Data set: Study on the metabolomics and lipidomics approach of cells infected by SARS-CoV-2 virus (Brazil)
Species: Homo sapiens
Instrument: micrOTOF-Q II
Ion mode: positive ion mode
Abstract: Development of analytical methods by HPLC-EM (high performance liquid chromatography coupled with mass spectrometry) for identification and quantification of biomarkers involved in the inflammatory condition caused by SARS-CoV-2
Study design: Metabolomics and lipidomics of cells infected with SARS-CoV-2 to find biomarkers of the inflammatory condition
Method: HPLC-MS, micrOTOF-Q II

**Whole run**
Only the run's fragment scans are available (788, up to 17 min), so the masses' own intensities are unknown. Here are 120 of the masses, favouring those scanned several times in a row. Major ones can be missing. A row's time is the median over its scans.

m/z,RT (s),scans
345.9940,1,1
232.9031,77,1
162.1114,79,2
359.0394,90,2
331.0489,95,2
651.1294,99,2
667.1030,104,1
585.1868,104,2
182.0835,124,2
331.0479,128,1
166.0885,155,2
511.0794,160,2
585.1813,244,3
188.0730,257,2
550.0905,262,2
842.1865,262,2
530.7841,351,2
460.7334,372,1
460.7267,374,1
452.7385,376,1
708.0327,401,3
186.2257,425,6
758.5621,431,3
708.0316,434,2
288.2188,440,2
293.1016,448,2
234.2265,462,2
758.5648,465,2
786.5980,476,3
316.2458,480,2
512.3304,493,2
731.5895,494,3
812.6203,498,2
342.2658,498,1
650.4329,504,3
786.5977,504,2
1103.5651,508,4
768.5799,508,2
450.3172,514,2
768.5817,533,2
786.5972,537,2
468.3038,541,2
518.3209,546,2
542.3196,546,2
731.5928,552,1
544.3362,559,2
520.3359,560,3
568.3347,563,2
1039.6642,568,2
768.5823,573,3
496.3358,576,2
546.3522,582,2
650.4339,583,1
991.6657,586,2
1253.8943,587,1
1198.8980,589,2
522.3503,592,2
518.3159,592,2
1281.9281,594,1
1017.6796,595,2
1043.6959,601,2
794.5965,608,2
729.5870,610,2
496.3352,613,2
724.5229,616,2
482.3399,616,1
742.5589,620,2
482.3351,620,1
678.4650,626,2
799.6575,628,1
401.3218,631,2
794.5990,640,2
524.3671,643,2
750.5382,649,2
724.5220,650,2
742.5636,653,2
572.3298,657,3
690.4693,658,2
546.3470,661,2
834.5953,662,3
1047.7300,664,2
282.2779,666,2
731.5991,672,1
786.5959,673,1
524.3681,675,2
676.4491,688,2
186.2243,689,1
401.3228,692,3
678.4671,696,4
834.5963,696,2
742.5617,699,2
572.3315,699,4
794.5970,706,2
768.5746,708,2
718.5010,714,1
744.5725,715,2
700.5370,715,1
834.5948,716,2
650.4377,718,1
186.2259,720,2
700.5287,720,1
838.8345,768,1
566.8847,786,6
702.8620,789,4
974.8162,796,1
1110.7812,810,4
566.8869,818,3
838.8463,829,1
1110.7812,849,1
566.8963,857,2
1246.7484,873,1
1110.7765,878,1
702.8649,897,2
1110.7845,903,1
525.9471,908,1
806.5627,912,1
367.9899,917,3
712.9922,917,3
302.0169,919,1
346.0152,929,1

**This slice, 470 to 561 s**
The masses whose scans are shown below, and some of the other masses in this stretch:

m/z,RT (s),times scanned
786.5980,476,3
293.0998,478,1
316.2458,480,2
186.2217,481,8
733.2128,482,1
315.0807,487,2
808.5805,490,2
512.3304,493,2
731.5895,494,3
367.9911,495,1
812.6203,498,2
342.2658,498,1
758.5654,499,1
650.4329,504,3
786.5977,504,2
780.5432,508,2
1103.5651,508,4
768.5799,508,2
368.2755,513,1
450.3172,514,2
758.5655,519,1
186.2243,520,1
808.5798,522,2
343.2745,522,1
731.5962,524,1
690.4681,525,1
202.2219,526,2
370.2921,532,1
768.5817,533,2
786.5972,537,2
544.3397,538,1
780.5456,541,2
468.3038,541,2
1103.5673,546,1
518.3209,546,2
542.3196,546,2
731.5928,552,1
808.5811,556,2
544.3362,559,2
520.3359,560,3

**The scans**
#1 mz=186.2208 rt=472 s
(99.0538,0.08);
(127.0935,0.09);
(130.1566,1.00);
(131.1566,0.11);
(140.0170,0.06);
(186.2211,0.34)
Ion formula probably C12H28N+. This scan alone may not settle the call. Some main peaks are unassigned, so the spectrum may be mixed.

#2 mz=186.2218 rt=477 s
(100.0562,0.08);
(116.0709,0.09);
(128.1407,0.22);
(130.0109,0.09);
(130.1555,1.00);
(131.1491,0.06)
Ion formula probably C12H28N+. This scan alone may not settle the call. Some main peaks are unassigned, so the spectrum may be mixed.

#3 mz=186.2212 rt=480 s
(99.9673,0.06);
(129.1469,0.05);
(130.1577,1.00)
Low-mass fragments fit 130.1577 C8H20N+. Tentative formulas, best first: C12H28N+ 0.43.

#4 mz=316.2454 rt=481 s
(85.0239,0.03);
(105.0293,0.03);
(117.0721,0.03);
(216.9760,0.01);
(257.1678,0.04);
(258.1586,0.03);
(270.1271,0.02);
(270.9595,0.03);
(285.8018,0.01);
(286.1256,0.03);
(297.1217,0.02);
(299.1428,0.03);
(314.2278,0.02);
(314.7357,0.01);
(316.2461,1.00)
Ion formula probably C17H34NO4+.

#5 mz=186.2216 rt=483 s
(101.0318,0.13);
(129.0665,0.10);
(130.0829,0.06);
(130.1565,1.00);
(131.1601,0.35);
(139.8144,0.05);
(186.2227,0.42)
Ion formula probably C12H28N+. This scan alone may not settle the call. Some main peaks are unassigned, so the spectrum may be mixed.

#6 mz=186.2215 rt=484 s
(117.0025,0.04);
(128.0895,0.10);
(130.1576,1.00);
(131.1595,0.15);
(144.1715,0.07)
Ion formula probably C12H28N+. (p = 0.68).
Annotated peaks:
130.1576 C8H20N+ (loss of C4H8)

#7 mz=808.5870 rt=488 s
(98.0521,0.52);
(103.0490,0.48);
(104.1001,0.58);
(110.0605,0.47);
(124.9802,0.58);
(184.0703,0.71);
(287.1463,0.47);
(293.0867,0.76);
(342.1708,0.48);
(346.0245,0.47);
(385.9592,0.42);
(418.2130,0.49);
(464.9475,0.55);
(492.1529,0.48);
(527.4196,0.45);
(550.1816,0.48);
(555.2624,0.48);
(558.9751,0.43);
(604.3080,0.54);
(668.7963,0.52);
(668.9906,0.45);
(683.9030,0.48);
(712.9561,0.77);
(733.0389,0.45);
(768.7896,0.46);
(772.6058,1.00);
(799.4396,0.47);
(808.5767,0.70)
Low-mass fragments fit 110.0605 C6H8NO+, 103.0490 C3H7N2O2+.

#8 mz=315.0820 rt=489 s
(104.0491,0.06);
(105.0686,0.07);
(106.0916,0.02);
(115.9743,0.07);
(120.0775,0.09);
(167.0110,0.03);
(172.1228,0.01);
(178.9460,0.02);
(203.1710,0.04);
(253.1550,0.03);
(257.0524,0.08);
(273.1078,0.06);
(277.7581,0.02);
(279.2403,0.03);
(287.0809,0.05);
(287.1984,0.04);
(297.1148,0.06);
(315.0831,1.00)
Low-mass fragments fit 104.0491 C7H6N+. Tentative formulas, best first: C12H15N2O8+ 0.09.

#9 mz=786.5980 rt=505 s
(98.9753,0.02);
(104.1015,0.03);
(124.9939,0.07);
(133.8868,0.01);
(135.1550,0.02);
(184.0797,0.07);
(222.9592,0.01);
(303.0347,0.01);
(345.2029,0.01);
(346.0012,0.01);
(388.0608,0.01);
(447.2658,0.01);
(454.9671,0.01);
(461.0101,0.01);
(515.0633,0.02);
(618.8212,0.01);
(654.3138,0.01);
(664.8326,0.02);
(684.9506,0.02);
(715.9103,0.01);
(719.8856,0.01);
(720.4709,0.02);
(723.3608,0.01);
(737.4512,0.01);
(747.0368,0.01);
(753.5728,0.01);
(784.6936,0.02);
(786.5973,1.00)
Ion formula C44H85NO8P+; adduct and structure open. This scan alone may not settle the call.

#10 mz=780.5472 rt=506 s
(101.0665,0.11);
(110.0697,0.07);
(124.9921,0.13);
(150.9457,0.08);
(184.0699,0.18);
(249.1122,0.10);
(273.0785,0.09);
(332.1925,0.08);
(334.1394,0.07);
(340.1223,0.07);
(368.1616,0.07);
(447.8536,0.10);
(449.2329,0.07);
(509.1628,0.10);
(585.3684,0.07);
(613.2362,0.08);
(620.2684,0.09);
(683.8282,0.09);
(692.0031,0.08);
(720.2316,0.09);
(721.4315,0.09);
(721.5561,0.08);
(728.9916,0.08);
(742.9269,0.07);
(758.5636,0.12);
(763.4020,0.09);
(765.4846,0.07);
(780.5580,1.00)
Ion formula probably C44H79NO8P+.

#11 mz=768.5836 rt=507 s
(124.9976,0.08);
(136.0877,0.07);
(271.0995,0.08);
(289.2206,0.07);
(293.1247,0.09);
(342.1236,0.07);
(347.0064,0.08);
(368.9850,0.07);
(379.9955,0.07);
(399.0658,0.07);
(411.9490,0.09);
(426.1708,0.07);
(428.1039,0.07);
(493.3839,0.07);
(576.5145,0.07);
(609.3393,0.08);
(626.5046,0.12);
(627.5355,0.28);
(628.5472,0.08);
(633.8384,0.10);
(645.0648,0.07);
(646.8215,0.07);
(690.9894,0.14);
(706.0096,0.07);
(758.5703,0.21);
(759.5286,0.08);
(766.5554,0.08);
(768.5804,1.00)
Tentatively the lipid PC O-36:4 (C44H82NO7P, [M+H]+).

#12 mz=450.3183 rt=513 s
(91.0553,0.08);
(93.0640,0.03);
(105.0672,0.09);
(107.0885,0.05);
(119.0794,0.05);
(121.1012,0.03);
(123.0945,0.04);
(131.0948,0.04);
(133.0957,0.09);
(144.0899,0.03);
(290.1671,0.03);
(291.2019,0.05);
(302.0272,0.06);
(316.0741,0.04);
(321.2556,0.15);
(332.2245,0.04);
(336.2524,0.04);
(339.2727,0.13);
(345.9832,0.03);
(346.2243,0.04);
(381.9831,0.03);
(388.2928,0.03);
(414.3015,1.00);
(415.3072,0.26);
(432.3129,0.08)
Tentatively glycodeoxycholic acid, CC(CCC(=O)NCC(=O)O)C1CCC2C3CCC4CC(O)CCC4(C)C3CC(O)C12C (C26H43NO5, [M+H]+). (p = 0.53). Class: Steroids and steroid derivatives. This scan alone may not settle the call.
Possible structures for C26H43NO5 [M+H]+ (probability):
glycodeoxycholic acid, CC(CCC(=O)NCC(=O)O)C1CCC2C3CCC4CC(O)CCC4(C)C3CC(O)C12C 53%
Glycohyodeoxycholic acid, CC(CCC(=O)NCC(=O)O)C1CCC2C3CC(O)C4CC(O)CCC4(C)C3CCC12C 6%
none of these 41%
Annotated peaks:
321.2556 C24H33+
414.3015 C26H40NO3+ (loss of 2 H2O)

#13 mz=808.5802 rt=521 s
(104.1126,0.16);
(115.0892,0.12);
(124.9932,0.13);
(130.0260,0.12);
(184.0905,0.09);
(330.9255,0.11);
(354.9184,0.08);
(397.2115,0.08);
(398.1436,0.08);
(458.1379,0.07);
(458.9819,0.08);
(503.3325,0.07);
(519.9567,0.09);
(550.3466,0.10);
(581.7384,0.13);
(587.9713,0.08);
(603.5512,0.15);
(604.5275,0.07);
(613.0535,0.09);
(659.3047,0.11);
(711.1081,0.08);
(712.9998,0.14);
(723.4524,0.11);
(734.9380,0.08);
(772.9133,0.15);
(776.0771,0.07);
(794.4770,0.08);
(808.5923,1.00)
Ion formula probably C46H83NO8P+. This scan alone may not settle the call.

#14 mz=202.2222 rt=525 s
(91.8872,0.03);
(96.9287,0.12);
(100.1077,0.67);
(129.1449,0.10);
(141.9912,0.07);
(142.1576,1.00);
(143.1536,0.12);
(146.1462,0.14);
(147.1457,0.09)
Unknown.

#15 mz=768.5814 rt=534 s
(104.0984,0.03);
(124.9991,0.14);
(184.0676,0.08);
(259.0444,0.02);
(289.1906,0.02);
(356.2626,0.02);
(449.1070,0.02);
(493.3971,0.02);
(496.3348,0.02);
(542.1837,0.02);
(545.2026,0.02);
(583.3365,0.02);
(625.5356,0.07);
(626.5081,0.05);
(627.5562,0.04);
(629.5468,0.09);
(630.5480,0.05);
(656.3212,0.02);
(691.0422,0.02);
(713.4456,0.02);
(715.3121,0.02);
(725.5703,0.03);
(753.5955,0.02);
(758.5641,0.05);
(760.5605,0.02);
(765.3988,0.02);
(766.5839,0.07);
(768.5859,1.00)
Ion formula probably C44H83NO7P+.

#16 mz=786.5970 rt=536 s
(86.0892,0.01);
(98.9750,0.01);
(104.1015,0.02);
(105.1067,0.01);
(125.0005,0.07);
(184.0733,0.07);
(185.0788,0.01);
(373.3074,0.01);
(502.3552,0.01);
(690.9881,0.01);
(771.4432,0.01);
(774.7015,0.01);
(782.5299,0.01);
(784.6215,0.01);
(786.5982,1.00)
[M+H]+ of PC 36:2, C44H84NO8P (rule-based lipid annotation).
Annotated peaks:
184.0733 C5H15NO4P+
373.3074 C25H41O2+
786.5982 precursor

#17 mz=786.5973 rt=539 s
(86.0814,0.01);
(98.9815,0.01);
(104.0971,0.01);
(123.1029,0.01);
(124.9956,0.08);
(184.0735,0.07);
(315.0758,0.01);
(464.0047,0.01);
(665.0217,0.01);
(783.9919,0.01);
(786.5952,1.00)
[M+H]+ of PC 36:2, C44H84NO8P (rule-based lipid annotation).

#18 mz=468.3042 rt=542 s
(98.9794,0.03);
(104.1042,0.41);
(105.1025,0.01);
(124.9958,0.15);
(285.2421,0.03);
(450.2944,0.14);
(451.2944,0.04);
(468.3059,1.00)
Ion formula C22H47NO7P+; adduct and structure open. This scan alone may not settle the call.

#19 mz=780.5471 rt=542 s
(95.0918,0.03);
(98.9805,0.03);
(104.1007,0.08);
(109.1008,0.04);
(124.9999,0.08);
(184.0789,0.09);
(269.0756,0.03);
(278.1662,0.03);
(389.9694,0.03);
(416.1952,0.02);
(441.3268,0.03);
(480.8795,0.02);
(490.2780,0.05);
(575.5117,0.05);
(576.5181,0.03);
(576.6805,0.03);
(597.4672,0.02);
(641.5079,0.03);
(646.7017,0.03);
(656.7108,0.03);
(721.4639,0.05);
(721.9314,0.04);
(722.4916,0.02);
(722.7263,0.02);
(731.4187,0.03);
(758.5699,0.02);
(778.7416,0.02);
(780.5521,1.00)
Ion formula probably C42H80NNaO8P+.

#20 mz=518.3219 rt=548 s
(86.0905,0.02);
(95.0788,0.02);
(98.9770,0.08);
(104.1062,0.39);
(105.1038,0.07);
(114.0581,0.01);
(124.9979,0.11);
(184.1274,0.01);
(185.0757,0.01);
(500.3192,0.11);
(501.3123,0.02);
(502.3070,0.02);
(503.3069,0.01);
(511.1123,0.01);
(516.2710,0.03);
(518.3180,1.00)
Tentatively the lipid LPC 18:3 (C26H48NO7P, [M+H]+). (p = 0.65).
Annotated peaks:
104.1062 C5H14NO+
124.9979 C2H6O4P+
518.3180 precursor

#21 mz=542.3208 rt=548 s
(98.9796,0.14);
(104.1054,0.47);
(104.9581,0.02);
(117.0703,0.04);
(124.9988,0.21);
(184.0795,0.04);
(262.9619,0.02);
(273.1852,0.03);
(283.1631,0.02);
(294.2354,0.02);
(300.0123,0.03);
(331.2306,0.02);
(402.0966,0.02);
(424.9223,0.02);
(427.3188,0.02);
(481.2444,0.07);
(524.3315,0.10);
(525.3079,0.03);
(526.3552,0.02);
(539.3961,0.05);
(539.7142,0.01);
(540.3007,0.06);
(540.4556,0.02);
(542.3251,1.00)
Ion C28H49NO7P+, likely [M+H]+ of C28H48NO7P; structure open. (p = 0.80).
Annotated peaks:
104.1054 C5H14NO+
117.0703 C9H9+
124.9988 C2H6O4P+
273.1852 C18H25O2+
542.3251 precursor

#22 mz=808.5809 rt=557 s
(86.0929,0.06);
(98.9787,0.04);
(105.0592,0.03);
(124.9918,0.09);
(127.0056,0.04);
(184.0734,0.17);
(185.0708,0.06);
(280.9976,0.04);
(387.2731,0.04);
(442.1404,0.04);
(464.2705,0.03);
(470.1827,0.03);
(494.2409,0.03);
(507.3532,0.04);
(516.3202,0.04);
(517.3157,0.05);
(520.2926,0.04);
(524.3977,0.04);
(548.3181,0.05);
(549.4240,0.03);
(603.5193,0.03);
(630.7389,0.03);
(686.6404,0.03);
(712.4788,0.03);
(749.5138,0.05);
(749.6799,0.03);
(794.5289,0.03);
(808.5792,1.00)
Ion C46H83NO8P+, likely [M+H]+ of C46H82NO8P; structure open.

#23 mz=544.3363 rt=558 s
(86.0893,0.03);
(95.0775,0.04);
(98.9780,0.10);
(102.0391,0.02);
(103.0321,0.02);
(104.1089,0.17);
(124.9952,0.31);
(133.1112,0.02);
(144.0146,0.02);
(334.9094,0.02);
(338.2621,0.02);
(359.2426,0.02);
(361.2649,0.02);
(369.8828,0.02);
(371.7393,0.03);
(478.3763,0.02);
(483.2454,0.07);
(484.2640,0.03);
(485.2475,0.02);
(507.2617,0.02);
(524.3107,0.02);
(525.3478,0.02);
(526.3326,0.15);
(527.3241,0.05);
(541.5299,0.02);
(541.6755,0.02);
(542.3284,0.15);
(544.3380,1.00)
Ion formula probably C28H51NO7P+.

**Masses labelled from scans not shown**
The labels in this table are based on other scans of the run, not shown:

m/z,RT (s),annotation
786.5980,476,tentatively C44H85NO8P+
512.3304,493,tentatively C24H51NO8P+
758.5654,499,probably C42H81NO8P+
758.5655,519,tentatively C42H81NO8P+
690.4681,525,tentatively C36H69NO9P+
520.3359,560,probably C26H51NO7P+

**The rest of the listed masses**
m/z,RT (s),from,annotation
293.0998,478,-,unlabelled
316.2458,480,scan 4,tentatively C17H34NO4+
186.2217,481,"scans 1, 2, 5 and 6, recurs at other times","tentatively C12H28N+ (the spectrum may be mixed) (perhaps background, or a peak's tail)"
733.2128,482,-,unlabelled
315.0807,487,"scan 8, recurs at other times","unlabelled (perhaps background, or a peak's tail)"
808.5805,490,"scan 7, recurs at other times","unlabelled (perhaps background, or a peak's tail)"
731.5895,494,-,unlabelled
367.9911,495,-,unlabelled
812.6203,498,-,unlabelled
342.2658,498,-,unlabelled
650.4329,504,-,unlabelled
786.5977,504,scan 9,probably C44H85NO8P+
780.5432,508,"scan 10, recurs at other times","tentatively C44H79NO8P+ (perhaps background, or a peak's tail)"
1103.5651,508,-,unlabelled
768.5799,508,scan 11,"tentatively PC O-36:4, C44H82NO7P [M+H]+"
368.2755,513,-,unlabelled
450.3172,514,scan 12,"tentatively glycodeoxycholic acid, C26H43NO5 [M+H]+"
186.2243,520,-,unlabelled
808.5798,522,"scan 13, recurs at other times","tentatively C46H83NO8P+ (perhaps background, or a peak's tail)"
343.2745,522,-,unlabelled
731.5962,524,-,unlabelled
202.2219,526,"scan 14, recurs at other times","unlabelled (perhaps background, or a peak's tail)"
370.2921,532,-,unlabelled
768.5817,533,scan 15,tentatively C44H83NO7P+
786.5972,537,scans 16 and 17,"PC 36:2, C44H84NO8P [M+H]+"
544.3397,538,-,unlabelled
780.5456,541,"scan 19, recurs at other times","tentatively C42H80NNaO8P+ (perhaps background, or a peak's tail)"
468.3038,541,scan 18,probably C22H47NO7P+
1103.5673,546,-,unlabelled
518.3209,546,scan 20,"tentatively LPC 18:3, C26H48NO7P [M+H]+"
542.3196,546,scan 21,probably C28H48NO7P [M+H]+
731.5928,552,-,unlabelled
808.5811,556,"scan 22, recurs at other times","probably C46H82NO8P [M+H]+ (perhaps background, or a peak's tail)"
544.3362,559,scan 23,tentatively C28H51NO7P+